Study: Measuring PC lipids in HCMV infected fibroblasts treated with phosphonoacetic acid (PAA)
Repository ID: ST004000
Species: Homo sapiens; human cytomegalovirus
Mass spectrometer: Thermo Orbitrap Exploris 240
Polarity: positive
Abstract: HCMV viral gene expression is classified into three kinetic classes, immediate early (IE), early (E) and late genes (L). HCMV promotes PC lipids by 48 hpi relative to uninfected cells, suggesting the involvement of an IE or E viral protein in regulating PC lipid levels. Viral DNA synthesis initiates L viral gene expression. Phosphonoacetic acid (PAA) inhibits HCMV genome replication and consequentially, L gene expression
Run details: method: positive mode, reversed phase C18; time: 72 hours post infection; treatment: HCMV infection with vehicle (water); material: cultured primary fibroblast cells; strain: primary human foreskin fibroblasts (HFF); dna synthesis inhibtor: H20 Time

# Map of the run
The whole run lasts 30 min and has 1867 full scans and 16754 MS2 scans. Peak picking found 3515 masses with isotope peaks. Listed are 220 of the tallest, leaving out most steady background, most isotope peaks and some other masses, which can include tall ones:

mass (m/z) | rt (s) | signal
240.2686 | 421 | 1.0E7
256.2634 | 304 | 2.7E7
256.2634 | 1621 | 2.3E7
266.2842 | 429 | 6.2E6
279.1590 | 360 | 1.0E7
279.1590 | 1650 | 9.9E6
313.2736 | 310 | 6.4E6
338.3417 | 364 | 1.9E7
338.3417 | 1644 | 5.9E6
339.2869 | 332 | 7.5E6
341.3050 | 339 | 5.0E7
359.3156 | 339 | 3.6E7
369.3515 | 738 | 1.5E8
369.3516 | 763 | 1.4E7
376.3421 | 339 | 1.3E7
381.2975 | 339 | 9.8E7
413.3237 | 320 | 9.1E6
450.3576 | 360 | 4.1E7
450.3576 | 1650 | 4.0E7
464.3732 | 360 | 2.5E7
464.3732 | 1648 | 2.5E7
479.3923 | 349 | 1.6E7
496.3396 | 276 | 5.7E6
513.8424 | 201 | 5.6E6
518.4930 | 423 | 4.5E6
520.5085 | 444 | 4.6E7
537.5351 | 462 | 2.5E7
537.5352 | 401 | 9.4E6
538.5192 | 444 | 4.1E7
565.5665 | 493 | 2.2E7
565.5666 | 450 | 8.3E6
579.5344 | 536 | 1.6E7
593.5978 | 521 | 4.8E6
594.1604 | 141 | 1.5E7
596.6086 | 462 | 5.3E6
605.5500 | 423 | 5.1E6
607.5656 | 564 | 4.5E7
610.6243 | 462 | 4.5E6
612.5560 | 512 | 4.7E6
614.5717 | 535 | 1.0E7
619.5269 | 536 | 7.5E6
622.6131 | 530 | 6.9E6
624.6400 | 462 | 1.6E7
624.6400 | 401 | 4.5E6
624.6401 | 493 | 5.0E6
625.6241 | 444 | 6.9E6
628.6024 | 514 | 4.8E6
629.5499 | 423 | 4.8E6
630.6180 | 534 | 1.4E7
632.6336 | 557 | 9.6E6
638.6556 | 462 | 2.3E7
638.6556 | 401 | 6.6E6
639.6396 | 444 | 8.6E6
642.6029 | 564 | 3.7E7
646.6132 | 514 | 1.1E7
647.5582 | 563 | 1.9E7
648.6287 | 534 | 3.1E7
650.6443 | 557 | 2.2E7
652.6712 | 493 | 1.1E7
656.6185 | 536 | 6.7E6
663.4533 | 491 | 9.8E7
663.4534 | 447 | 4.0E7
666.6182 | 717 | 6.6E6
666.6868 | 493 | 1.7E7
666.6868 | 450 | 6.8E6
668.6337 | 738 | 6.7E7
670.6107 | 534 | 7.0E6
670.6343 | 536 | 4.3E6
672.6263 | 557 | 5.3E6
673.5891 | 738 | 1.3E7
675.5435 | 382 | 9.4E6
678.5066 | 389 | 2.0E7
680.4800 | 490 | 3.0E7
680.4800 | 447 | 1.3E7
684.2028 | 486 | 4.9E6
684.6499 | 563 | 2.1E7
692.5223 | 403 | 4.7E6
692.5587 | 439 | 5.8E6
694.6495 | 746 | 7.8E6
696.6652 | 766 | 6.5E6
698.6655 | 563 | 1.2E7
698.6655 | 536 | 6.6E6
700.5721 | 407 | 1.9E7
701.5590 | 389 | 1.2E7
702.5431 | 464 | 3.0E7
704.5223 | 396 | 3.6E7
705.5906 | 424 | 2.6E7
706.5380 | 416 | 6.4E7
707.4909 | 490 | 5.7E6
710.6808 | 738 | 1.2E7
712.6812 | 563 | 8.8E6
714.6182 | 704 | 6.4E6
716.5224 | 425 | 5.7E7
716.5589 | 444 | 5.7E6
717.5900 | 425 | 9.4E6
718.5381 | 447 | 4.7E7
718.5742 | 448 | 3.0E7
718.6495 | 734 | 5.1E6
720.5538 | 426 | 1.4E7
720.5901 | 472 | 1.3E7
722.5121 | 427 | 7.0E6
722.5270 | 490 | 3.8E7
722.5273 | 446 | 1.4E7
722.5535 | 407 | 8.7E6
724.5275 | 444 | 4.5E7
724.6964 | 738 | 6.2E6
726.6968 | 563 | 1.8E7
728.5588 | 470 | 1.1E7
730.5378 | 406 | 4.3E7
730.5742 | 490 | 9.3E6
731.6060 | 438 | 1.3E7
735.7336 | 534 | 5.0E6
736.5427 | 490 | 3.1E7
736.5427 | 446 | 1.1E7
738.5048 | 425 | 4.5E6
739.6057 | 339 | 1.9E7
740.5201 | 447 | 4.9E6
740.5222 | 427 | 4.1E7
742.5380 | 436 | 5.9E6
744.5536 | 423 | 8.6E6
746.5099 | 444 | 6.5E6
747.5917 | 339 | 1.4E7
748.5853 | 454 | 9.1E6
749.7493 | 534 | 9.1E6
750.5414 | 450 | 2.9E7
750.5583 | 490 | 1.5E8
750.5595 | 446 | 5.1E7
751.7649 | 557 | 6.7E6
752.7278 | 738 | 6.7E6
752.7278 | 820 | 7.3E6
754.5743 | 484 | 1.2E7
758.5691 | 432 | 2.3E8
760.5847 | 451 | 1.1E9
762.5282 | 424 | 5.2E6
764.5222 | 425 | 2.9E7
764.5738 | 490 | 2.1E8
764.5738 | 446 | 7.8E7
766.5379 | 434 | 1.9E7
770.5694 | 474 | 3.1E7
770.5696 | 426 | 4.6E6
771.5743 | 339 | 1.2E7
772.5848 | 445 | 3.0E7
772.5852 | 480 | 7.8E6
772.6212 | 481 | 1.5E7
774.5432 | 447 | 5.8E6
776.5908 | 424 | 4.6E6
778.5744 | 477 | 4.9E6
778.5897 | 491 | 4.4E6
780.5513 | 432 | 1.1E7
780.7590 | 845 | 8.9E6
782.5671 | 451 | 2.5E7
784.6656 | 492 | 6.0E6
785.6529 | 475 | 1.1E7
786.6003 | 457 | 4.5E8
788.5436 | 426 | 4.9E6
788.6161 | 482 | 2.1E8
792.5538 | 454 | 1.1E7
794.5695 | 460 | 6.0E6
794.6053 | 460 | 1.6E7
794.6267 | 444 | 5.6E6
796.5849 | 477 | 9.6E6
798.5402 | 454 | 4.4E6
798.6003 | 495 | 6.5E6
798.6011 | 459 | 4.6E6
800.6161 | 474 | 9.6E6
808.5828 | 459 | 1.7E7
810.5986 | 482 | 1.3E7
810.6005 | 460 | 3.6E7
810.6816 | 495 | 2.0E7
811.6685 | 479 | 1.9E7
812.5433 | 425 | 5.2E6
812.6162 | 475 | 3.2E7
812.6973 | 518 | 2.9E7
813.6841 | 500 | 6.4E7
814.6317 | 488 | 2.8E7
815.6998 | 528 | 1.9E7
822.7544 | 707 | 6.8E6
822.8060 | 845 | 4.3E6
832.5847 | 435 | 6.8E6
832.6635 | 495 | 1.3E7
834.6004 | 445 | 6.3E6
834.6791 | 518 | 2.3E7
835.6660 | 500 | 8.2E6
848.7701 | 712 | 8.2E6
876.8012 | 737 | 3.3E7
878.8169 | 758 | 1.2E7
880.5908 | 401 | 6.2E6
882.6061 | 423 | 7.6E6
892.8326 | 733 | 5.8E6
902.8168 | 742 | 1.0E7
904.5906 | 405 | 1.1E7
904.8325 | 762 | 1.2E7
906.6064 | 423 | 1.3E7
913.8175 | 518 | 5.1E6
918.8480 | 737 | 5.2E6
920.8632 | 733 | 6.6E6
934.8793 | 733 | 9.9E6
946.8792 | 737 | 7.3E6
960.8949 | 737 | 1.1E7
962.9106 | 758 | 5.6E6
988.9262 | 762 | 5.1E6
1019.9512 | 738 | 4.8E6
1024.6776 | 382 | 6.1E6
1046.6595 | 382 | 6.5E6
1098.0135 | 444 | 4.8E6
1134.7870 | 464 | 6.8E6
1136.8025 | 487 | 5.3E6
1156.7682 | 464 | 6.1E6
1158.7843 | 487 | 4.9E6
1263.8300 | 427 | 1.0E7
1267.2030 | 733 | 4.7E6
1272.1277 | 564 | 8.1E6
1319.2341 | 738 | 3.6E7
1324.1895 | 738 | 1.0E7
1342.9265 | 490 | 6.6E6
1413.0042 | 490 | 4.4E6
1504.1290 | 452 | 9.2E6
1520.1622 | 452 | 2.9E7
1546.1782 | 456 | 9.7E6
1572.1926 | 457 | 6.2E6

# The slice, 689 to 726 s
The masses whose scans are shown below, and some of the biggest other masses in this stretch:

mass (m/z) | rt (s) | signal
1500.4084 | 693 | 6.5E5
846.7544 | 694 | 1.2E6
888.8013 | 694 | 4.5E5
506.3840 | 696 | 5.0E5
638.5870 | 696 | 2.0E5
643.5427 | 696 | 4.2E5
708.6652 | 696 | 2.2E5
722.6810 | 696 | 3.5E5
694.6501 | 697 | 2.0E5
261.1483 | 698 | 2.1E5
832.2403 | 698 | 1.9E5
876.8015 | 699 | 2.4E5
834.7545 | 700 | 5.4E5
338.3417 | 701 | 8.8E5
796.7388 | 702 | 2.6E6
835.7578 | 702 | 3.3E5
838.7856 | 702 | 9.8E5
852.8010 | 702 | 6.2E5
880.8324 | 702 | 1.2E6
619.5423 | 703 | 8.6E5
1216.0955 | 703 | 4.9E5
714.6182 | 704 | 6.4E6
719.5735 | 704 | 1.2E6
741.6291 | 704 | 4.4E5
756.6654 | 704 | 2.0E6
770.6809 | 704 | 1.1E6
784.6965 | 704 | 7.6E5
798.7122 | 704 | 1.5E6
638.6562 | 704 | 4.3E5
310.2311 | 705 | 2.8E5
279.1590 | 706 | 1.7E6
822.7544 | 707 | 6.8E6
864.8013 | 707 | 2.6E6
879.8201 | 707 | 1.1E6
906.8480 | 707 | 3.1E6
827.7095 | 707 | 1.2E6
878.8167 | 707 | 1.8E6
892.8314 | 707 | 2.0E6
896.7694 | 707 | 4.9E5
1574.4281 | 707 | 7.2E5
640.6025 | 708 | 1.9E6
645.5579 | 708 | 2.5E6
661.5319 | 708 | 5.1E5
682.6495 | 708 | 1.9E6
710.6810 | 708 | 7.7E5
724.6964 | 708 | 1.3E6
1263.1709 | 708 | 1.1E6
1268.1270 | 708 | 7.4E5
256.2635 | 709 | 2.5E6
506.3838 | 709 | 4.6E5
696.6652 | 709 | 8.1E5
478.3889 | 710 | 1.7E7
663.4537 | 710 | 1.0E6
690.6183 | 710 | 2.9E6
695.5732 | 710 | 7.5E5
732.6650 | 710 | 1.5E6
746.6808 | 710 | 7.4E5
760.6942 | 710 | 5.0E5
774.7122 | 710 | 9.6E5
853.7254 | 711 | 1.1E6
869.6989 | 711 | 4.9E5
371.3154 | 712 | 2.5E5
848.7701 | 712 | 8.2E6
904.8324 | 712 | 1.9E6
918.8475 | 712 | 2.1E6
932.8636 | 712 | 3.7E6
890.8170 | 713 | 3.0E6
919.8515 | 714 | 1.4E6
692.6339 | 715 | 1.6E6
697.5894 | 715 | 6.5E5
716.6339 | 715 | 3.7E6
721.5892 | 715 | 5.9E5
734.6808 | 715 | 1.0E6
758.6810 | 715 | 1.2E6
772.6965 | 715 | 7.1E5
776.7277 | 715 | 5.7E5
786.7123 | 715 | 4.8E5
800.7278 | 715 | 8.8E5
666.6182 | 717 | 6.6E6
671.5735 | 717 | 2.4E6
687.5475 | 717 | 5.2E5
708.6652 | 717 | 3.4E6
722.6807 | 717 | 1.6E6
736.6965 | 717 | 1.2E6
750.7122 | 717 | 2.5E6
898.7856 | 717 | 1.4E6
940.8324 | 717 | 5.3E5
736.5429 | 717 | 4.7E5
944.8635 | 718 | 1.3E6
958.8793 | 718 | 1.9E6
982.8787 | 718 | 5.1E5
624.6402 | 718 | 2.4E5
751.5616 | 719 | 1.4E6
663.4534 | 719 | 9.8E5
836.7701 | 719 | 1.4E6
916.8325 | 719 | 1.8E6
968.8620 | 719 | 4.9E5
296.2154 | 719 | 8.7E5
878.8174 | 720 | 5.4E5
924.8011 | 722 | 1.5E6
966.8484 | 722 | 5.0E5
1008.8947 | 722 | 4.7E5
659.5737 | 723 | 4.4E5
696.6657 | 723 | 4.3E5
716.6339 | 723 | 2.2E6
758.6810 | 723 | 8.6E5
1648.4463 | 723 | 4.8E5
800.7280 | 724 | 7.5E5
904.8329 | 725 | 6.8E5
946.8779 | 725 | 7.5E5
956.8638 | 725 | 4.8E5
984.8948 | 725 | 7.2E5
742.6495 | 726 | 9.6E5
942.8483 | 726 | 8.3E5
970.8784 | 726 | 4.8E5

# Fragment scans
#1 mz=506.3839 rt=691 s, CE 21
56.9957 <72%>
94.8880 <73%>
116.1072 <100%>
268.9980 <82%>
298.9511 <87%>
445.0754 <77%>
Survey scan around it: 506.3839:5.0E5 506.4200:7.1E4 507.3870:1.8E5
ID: Ion formula probably C30H52NO5+. Much of the strong signal is not assigned to this ion.

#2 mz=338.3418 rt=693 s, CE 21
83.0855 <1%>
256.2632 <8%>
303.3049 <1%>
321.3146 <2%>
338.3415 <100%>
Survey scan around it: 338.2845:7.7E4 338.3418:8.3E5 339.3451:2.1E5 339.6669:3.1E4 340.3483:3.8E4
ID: Likely formula C22H43NO ([M+H]+, ion C22H44NO+).
Peaks: 83.0855: C6H11+; 256.2632: C16H34NO+; 303.3049: C22H39+; 321.3146: C22H41O+; 338.3415: C22H44NO+ precursor
Ranked candidates for C22H43NO [M+H]+: N-cyclohexylhexadecanamide, CCCCCCCCCCCCCCCC(=O)NC1CCCCC1, p=0.11; something else, p=0.89

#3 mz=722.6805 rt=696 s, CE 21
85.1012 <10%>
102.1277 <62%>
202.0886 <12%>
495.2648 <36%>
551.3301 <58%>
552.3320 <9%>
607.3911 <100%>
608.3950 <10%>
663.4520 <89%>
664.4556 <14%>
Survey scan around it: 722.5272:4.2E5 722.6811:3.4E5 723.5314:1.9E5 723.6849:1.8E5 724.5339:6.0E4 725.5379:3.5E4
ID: Unassigned. The spectrum may be mixed.

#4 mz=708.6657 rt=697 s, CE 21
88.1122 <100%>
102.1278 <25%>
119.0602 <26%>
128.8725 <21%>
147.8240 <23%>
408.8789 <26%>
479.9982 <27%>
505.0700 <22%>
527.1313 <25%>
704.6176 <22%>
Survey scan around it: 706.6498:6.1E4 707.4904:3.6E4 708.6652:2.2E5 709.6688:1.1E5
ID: Ranked ion formulas (unconfirmed): C48H86NO2+, score 0.26.

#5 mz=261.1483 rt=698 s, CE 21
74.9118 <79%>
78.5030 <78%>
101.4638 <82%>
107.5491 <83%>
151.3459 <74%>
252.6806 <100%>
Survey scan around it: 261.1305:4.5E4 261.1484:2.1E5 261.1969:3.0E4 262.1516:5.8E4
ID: Ion formula probably C16H21O3+. A better scan would help confirm this.

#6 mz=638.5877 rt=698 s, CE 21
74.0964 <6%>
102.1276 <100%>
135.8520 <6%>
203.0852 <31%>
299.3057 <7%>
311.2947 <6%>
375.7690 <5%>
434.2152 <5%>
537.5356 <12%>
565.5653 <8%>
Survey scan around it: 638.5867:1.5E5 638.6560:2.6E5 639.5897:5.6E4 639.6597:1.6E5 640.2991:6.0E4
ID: Ranked ion formulas (unconfirmed): C43H76NO2+, score 0.83. The spectrum may be mixed.

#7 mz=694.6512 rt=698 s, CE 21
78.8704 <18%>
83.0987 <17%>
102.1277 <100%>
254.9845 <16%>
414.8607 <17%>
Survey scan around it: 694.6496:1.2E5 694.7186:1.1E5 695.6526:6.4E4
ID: Ranked ion formulas (unconfirmed): C47H84NO2+, score 0.09.

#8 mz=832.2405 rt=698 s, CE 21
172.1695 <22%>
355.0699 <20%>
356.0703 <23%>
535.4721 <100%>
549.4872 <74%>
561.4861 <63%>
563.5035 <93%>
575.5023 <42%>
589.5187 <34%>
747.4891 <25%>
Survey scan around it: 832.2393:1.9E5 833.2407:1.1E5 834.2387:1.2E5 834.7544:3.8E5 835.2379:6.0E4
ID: Likely siloxane background ion. A better scan would help confirm this.

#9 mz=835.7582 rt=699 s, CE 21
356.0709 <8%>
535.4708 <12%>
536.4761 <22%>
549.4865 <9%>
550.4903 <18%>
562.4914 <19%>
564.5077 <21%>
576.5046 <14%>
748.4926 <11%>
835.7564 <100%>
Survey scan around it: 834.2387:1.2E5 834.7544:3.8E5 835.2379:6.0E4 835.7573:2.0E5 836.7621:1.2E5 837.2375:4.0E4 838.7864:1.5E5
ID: Composition C52H100NO6+; not identified further. What was isolated is the M+1 isotope of that ion.

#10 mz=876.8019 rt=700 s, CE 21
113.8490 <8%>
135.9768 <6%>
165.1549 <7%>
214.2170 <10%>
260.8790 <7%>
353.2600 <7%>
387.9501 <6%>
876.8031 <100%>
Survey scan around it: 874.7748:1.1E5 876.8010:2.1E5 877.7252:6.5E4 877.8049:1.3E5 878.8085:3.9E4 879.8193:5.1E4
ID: Composition C55H106NO6+; not identified further. A better scan would help confirm this.

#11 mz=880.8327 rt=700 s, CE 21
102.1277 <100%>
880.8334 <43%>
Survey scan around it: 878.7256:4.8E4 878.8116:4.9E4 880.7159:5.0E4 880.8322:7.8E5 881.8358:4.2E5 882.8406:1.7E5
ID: Ion formula probably C55H110NO6+.

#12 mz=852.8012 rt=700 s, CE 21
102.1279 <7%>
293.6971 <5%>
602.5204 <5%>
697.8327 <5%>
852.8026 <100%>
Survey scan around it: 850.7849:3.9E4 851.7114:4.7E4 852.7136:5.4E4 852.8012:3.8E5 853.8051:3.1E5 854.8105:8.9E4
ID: Ion formula probably C53H106NO6+.

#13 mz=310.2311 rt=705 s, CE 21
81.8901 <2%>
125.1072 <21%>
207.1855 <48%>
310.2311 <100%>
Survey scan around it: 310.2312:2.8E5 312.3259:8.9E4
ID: Ion formula probably C17H32N3S+.
Peaks: 125.1072: C7H13N2+; 207.1855: C13H23N2+; 310.2311: C17H32N3S+ precursor
Ranked candidates for C17H31N3S [M+H]+: N,N'-dicyclohexylthiomorpholine-4-carboximidamide, C1CCC(N=C(NC2CCCCC2)N2CCSCC2)CC1, p=0.26; something else, p=0.74

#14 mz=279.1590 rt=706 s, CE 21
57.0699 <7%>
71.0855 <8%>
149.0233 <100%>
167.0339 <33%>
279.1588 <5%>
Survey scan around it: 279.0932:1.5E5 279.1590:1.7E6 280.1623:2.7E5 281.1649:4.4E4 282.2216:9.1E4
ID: [M+H]+ of C16H22O4; best candidate, uncertain: MEHP, CCCCC(CC)COC(=O)c1ccccc1C(=O)O. Likely class: Benzene and substituted derivatives.
Peaks: 57.0699: C4H9+; 71.0855: C5H11+; 149.0233: C8H5O3+; 167.0339: C8H7O4+; 279.1588: C16H23O4+ precursor
Ranked candidates for C16H22O4 [M+H]+: MEHP, CCCCC(CC)COC(=O)c1ccccc1C(=O)O, p=0.67; Octyl hydrogen phthalate, CCCCCCCCOC(=O)c1ccccc1C(=O)O, p=0.04; something else, p=0.29

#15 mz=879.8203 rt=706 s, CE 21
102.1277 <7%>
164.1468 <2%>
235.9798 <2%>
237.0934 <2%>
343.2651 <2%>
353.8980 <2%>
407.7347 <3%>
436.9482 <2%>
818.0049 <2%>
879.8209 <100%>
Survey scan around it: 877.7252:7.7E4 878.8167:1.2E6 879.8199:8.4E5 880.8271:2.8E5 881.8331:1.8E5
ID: Ion formula probably C55H108NO6+. What was isolated is the M+1 isotope of that ion.

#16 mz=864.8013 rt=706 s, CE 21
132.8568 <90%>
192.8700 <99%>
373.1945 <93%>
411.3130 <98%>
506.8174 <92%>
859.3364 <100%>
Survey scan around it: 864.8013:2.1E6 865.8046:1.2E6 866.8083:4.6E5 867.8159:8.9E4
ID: Ion formula probably C54H106NO6+. A better scan would help confirm this. Much of the strong signal is not assigned to this ion.

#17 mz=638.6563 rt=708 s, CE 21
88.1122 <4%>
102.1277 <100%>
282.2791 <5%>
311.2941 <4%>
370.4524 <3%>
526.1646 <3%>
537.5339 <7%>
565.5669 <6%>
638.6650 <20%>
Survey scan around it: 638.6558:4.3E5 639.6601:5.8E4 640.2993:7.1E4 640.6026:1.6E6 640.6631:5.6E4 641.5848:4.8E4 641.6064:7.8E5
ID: Ranked ion formulas (unconfirmed): C40H84N3O2+, score 0.39.

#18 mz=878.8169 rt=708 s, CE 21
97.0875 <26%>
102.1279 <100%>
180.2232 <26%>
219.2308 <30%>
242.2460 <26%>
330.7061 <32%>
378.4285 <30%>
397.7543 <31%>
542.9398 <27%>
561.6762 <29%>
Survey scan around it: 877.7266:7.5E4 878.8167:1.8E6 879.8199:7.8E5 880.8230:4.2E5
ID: Ion formula probably C55H108NO6+. Much of the strong signal is not assigned to this ion.

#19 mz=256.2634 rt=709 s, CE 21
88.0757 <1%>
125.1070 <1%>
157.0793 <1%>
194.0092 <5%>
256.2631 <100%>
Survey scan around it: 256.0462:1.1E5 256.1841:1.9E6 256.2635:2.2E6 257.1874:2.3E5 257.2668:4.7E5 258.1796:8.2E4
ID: Composition C16H34NO+; not identified further. Possibly formed in the source.

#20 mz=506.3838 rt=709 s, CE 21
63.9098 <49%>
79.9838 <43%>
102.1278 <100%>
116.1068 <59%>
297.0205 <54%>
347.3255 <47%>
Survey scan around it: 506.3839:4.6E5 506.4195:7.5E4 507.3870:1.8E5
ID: Ion formula probably C30H52NO5+. Much of the strong signal is not assigned to this ion.

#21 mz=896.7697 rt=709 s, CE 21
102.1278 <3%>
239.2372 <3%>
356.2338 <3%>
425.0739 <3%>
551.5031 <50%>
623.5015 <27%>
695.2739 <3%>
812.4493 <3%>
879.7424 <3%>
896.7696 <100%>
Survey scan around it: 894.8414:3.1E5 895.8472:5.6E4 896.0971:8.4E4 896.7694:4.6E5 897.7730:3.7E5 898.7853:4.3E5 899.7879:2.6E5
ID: triacylglycerol; TG 54:6; C57H98O6; [M+NH4]+.
Peaks: 102.1278: C6H16N+; 239.2372: C16H31O+; 551.5031: C35H67O4+; 623.5015: C41H67O4+; 879.7424: C57H99O6+; 896.7696: C57H102NO6+ precursor

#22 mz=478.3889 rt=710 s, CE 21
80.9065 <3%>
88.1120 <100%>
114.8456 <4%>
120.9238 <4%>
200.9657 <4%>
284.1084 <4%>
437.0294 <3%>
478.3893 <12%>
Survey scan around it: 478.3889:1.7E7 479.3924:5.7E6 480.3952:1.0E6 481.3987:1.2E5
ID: Ion formula probably C29H52NO4+. Likely class: Steroids and steroid derivatives.
Peaks: 88.1120: C5H14N+; 478.3893: C29H52NO4+ precursor

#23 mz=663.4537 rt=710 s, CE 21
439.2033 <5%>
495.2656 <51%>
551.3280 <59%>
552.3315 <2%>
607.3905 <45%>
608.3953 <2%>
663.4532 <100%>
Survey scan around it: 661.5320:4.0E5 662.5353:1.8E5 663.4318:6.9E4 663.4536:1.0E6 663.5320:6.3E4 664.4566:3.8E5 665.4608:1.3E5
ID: Likely Tris(2,4-di-tert-butylphenyl)phosphate, CC(C)(C)c1ccc(OP(=O)(Oc2ccc(C(C)(C)C)cc2C(C)(C)C)Oc2ccc(C(C)(C)C)cc2C(C)(C)C)c(C(C)(C)C)c1 (C42H63O4P, [M+H]+). Likely class: Organic phosphoric acids and derivatives.
Peaks: 439.2033: C26H32O4P+; 495.2656: C30H40O4P+; 551.3280: C34H48O4P+; 607.3905: C38H56O4P+; 663.4532: C42H64O4P+ precursor
Ranked candidates for C42H63O4P [M+H]+: Tris(2,4-di-tert-butylphenyl)phosphate, CC(C)(C)c1ccc(OP(=O)(Oc2ccc(C(C)(C)C)cc2C(C)(C)C)Oc2ccc(C(C)(C)C)cc2C(C)(C)C)c(C(C)(C)C)c1, p=0.81; something else, p=0.19

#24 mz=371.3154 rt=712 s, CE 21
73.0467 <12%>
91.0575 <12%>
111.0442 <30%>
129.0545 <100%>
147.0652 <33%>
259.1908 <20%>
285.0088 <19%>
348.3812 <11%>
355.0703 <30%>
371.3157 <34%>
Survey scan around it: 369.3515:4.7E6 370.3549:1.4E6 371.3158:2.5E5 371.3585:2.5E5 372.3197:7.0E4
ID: Likely Di(2-ethylhexyl) adipate, CCCCC(CC)COC(=O)CCCCC(=O)OCC(CC)CCCC (C22H42O4, [M+H]+). Likely class: Fatty Acyls.
Peaks: 111.0442: C6H7O2+; 129.0545: C6H9O3+; 147.0652: C6H11O4+; 259.1908: C14H27O4+ from *OC(=O)CCCCC(=O)OCC(CC)CCCC; 371.3157: C22H43O4+ precursor
Ranked candidates for C22H42O4 [M+H]+: Di(2-ethylhexyl) adipate, CCCCC(CC)COC(=O)CCCCC(=O)OCC(CC)CCCC, p=0.71; Dioctyl adipate, CCCCCCCCOC(=O)CCCCC(=O)OCCCCCCCC, p=0.07; something else, p=0.22

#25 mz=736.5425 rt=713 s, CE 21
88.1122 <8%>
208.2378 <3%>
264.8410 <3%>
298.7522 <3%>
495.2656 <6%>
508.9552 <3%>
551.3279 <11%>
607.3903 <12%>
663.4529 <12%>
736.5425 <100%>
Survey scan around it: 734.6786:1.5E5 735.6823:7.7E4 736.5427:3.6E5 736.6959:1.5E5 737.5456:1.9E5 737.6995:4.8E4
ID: Ranked ion formulas (unconfirmed): C46H75NO4P+, score 0.38.

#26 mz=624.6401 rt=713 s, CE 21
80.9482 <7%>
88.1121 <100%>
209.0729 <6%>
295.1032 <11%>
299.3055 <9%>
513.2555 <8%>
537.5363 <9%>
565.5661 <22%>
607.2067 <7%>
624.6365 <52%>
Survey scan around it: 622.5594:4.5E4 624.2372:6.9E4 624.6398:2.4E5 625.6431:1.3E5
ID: Precursor loses C3H9N to 565.5661. Ranked ion formulas (unconfirmed): C39H82N3O2+, score 0.12.

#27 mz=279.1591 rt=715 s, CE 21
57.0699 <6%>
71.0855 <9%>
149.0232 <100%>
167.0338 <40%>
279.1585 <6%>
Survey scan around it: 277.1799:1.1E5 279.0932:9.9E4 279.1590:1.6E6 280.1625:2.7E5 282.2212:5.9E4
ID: [M+H]+ of C16H22O4; best candidate, uncertain: MEHP, CCCCC(CC)COC(=O)c1ccccc1C(=O)O. Likely class: Benzene and substituted derivatives.
Peaks: 57.0699: C4H9+; 71.0855: C5H11+; 149.0232: C8H5O3+; 167.0338: C8H7O4+; 279.1585: C16H23O4+ precursor
Ranked candidates for C16H22O4 [M+H]+: MEHP, CCCCC(CC)COC(=O)c1ccccc1C(=O)O, p=0.67; Octyl hydrogen phthalate, CCCCCCCCOC(=O)c1ccccc1C(=O)O, p=0.04; something else, p=0.29

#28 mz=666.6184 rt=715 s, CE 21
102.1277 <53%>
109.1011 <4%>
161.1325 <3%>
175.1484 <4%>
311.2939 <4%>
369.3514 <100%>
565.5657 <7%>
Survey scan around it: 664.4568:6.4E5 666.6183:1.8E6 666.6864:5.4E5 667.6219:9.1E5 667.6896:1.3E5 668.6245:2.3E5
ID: Composition C45H80NO2+; not identified further. Likely class: Steroids and steroid derivatives.
Peaks: 369.3514: C27H45+

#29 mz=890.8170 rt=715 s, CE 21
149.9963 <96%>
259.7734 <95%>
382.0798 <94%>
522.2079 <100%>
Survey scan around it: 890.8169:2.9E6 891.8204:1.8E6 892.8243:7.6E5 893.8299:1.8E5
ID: Ion formula probably C56H108NO6+. Much of the strong signal is not assigned to this ion.

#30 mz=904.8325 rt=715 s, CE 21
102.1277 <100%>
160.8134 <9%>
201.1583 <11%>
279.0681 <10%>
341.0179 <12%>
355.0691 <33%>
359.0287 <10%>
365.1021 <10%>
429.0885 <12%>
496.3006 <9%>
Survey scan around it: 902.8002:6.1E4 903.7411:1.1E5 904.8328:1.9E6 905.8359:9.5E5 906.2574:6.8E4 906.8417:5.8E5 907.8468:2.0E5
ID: Ion formula probably C57H110NO6+.

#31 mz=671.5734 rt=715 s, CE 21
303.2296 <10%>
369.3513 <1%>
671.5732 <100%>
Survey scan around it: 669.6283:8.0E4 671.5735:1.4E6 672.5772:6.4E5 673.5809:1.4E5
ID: Elutes with scan 28, and together they fit one molecule, C45H76O2, as [M+NH4]+ there and [M+Na]+ here. Likely the lipid CE 18:2 (C45H76O2, [M+Na]+). This ion alone may not settle the call.
Peaks: 303.2296: C18H32NaO2+; 369.3513: C27H45+; 671.5732: C45H76NaO2+ precursor

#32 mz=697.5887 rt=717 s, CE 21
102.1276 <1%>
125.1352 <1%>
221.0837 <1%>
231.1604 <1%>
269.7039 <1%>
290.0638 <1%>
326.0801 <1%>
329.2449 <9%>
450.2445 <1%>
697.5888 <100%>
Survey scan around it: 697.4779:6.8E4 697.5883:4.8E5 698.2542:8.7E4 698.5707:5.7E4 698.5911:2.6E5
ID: Likely the lipid CE 20:3 (C47H78O2, [M+Na]+). This ion alone may not settle the call.
Peaks: 329.2449: C20H34NaO2+; 697.5888: C47H78NaO2+ precursor

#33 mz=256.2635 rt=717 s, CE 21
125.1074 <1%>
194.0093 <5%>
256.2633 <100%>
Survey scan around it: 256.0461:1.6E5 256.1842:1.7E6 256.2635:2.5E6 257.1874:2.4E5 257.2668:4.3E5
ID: Composition C16H34NO+; not identified further. Possibly formed in the source.

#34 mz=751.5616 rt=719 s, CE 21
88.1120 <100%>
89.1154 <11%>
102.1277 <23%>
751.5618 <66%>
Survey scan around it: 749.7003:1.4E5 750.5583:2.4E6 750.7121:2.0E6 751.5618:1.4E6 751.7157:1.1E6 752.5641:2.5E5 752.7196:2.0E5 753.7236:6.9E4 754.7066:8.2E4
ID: Ranked ion formulas (unconfirmed): C46H75N2O6+, score 0.17.

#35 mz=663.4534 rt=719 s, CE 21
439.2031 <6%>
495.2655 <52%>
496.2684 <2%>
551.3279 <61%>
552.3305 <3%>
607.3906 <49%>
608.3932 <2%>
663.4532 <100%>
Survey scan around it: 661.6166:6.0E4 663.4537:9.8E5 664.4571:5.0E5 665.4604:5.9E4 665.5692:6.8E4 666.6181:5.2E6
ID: Likely Tris(2,4-di-tert-butylphenyl)phosphate, CC(C)(C)c1ccc(OP(=O)(Oc2ccc(C(C)(C)C)cc2C(C)(C)C)Oc2ccc(C(C)(C)C)cc2C(C)(C)C)c(C(C)(C)C)c1 (C42H63O4P, [M+H]+). Likely class: Organic phosphoric acids and derivatives.
Peaks: 439.2031: C26H32O4P+; 495.2655: C30H40O4P+; 551.3279: C34H48O4P+; 607.3906: C38H56O4P+; 663.4532: C42H64O4P+ precursor
Ranked candidates for C42H63O4P [M+H]+: Tris(2,4-di-tert-butylphenyl)phosphate, CC(C)(C)c1ccc(OP(=O)(Oc2ccc(C(C)(C)C)cc2C(C)(C)C)Oc2ccc(C(C)(C)C)cc2C(C)(C)C)c(C(C)(C)C)c1, p=0.81; something else, p=0.19

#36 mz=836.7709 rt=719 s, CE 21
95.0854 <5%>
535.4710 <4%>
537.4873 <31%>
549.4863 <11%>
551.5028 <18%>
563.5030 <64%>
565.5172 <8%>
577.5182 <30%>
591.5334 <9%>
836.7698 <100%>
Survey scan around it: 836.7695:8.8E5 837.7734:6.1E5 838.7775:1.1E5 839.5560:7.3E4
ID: Lipid: TG 49:1 (C52H98O6, [M+NH4]+).
Peaks: 95.0854: C7H11+; 535.4710: C34H63O4+; 537.4873: C34H65O4+; 549.4863: C35H65O4+; 551.5028: C35H67O4+; 563.5030: C36H67O4+; 577.5182: C37H69O4+; 591.5334: C38H71O4+; 836.7698: C52H102NO6+ precursor

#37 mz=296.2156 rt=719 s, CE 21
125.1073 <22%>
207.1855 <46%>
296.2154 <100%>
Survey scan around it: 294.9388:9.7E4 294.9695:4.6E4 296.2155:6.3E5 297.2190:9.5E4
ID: Ion formula probably C16H30N3S+.
Peaks: 125.1073: C7H13N2+; 207.1855: C13H23N2+; 296.2154: C16H30N3S+ precursor

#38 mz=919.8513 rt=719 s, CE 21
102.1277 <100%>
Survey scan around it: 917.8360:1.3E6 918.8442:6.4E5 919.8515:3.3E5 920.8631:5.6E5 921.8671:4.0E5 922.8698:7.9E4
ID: Ion formula probably C58H112NO6+. What was isolated is the M+1 isotope of that ion.

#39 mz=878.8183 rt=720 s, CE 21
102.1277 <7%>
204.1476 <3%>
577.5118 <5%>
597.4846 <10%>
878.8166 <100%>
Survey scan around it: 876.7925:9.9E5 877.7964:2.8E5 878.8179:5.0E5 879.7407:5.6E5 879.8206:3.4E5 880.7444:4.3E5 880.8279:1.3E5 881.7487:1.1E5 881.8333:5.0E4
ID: Ion formula probably C55H108NO6+. A better scan would help confirm this.

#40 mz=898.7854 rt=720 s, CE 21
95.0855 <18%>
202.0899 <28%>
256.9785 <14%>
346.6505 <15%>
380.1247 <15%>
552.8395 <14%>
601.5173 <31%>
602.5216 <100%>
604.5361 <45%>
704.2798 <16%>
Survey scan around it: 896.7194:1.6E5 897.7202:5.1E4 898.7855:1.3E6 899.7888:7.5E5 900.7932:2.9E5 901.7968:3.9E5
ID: Ion formula probably C57H104NO6+.

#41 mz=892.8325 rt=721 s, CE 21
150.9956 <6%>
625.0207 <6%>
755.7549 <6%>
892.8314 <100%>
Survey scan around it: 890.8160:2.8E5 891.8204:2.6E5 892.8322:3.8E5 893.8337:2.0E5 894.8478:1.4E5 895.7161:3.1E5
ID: Ion formula probably C56H110NO6+. A better scan would help confirm this.

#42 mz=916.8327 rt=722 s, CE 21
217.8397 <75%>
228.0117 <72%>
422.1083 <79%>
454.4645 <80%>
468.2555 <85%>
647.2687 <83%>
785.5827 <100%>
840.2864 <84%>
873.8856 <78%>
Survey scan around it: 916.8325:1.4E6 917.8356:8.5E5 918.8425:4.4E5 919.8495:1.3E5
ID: Ion formula probably C58H110NO6+. Much of the strong signal is not assigned to this ion.

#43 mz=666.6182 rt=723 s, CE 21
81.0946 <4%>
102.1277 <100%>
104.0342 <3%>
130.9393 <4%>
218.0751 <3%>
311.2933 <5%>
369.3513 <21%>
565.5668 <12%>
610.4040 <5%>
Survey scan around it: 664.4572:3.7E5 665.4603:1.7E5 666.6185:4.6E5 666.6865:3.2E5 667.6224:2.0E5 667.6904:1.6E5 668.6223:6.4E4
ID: Appears at about the same time as scan 31, and the two masses fit one molecule, C45H76O2, as [M+Na]+ there and [M+NH4]+ here. That would make the ion C45H80NO2+.
Peaks: 369.3513: C27H45+

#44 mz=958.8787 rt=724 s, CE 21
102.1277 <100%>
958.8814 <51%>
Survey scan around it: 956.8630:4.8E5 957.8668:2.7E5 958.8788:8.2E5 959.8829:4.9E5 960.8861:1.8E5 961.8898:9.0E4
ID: Ion formula probably C61H116NO6+. A better scan would help confirm this.

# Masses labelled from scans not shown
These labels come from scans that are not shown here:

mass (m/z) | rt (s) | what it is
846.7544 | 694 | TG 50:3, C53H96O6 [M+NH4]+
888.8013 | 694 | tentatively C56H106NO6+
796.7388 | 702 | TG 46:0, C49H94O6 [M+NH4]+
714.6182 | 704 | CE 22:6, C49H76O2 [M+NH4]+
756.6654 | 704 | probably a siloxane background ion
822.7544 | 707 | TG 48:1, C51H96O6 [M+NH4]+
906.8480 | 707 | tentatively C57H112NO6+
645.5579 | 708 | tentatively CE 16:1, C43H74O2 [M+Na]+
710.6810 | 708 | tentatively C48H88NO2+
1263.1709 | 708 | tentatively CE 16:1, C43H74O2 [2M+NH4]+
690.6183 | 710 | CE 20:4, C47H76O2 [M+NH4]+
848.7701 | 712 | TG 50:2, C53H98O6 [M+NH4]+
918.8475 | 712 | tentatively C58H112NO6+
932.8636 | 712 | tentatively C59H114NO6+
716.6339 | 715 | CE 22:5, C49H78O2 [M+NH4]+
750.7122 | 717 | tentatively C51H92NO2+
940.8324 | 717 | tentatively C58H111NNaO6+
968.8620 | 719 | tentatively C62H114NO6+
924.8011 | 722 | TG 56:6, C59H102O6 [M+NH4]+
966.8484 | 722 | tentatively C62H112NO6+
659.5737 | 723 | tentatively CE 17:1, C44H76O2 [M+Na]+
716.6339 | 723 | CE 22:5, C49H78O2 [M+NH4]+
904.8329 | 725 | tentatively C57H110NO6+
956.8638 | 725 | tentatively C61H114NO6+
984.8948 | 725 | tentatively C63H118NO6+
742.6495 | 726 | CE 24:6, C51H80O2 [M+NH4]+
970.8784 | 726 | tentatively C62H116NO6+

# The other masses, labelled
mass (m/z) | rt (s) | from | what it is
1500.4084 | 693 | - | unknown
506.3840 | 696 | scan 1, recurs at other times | tentatively C30H52NO5+ (the spectrum may be mixed) (perhaps background, or a peak's tail)
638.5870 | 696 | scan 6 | unknown
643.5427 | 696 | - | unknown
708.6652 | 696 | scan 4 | unknown
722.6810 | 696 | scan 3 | unknown
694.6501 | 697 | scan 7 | unknown
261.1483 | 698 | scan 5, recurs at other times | tentatively C16H21O3+ (perhaps background, or a peak's tail)
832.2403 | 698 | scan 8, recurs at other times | probably a siloxane background ion (perhaps background, or a peak's tail)
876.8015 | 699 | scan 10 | probably C55H106NO6+
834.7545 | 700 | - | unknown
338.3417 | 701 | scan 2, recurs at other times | probably C22H43NO [M+H]+ (perhaps background, or a peak's tail)
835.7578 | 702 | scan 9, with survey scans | probably an isotope peak of 834.7545
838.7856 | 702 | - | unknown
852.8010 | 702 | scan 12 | tentatively C53H106NO6+
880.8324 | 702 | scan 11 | tentatively C55H110NO6+
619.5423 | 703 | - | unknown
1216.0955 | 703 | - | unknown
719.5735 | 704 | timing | probably [M+Na]+ of the molecule that gives 714.6182 (CE 22:6)
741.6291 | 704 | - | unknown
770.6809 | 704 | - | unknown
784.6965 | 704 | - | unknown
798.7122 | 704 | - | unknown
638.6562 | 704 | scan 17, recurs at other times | unknown (perhaps background, or a peak's tail)
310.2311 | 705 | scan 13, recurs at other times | tentatively C17H32N3S+ (perhaps background, or a peak's tail)
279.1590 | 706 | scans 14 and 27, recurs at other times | tentatively MEHP, C16H22O4 [M+H]+, usually a lab contaminant (perhaps background, or a peak's tail)
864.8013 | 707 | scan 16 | tentatively C54H106NO6+ (the spectrum may be mixed)
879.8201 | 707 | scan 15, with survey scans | probably an isotope peak of 878.8167
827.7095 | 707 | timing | probably [M+Na]+ of the molecule that gives 822.7544 (TG 48:1)
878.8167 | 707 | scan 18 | tentatively C55H108NO6+ (the spectrum may be mixed)
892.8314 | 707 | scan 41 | tentatively C56H110NO6+
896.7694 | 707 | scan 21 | TG 54:6, C57H98O6 [M+NH4]+
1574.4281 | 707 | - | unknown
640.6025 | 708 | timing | probably [M+NH4]+ of the molecule that gives 645.5579 (tentatively CE 16:1)
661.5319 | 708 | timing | probably [M+K]+ of the molecule that gives 645.5579 (tentatively CE 16:1)
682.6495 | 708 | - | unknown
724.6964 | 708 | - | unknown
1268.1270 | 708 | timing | probably [2M+Na]+ of the molecule that gives 645.5579 (tentatively CE 16:1)
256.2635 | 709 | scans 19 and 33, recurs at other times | probably C16H34NO+ (perhaps background, or a peak's tail)
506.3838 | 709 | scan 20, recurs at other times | tentatively C30H52NO5+ (the spectrum may be mixed) (perhaps background, or a peak's tail)
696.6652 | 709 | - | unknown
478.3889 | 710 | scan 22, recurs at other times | tentatively C29H52NO4+ (perhaps background, or a peak's tail)
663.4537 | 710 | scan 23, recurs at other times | likely Tris(2,4-di-tert-butylphenyl)phosphate, C42H63O4P [M+H]+, usually a lab contaminant (perhaps background, or a peak's tail)
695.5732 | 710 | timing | probably [M+Na]+ of the molecule that gives 690.6183 (CE 20:4)
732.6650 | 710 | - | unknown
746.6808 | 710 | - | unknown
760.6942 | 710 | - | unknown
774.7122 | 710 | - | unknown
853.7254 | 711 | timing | probably [M+Na]+ of the molecule that gives 848.7701 (TG 50:2)
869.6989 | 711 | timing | probably [M+K]+ of the molecule that gives 848.7701 (TG 50:2)
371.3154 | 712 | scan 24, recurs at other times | likely Di(2-ethylhexyl) adipate, C22H42O4 [M+H]+, usually a lab contaminant (perhaps background, or a peak's tail)
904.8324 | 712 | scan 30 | tentatively C57H110NO6+
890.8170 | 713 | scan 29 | tentatively C56H108NO6+ (the spectrum may be mixed)
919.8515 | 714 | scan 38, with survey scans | probably an isotope peak of 918.8475
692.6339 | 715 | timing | probably [M+NH4]+ of the molecule that gives 697.5894 (likely CE 20:3)
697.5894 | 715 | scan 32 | likely CE 20:3, C47H78O2 [M+Na]+
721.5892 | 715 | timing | probably [M+Na]+ of the molecule that gives 716.6339 (CE 22:5)
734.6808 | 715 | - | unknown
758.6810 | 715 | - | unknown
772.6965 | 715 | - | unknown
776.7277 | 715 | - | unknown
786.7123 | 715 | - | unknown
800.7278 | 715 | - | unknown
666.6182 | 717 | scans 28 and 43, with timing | probably [M+NH4]+ of the molecule that gives 671.5735 (likely CE 18:2)
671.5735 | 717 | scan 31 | likely CE 18:2, C45H76O2 [M+Na]+
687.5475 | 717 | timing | probably [M+K]+ of the molecule that gives 671.5735 (likely CE 18:2)
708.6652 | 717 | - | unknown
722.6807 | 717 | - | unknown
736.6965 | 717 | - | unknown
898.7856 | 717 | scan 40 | tentatively C57H104NO6+
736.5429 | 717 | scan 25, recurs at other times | unknown (perhaps background, or a peak's tail)
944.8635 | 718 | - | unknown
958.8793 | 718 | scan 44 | tentatively C61H116NO6+
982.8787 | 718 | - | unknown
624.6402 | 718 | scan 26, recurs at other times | unknown (perhaps background, or a peak's tail)
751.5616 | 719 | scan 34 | unknown
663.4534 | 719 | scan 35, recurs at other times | likely Tris(2,4-di-tert-butylphenyl)phosphate, C42H63O4P [M+H]+, usually a lab contaminant (perhaps background, or a peak's tail)
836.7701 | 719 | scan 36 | TG 49:1, C52H98O6 [M+NH4]+
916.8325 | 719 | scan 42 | tentatively C58H110NO6+ (the spectrum may be mixed)
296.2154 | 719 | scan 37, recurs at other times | tentatively C16H30N3S+ (perhaps background, or a peak's tail)
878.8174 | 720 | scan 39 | tentatively C55H108NO6+
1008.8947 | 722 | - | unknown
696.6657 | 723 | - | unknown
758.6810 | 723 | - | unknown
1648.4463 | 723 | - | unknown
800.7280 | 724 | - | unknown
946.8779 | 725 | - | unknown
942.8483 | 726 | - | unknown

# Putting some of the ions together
- At 704 s, 2 masses probably come from one molecule, CE 22:6 (C49H76O2): 714.6182 [M+NH4]+ and 719.5735 [M+Na]+.
- At 707 s, 2 masses probably come from one molecule, TG 48:1 (C51H96O6): 822.7544 [M+NH4]+ and 827.7095 [M+Na]+.
- At 708 s, 4 masses probably come from one molecule, tentatively CE 16:1 (C43H74O2): 645.5579 [M+Na]+, 640.6025 [M+NH4]+, 661.5319 [M+K]+ and 1268.1270 [2M+Na]+.
- At 710 s, 2 masses probably come from one molecule, CE 20:4 (C47H76O2): 690.6183 [M+NH4]+ and 695.5732 [M+Na]+.
- At 712 s, 3 masses probably come from one molecule, TG 50:2 (C53H98O6): 848.7701 [M+NH4]+, 853.7254 [M+Na]+ and 869.6989 [M+K]+.
- At 715 s, 2 masses probably come from one molecule, likely CE 20:3 (C47H78O2): 697.5894 [M+Na]+ and 692.6339 [M+NH4]+.
- At 715 s, 2 masses probably come from one molecule, CE 22:5 (C49H78O2): 716.6339 [M+NH4]+ and 721.5892 [M+Na]+.
- At 717 s, 3 masses probably come from one molecule, likely CE 18:2 (C45H76O2): 671.5735 [M+Na]+, 666.6182 [M+NH4]+ and 687.5475 [M+K]+.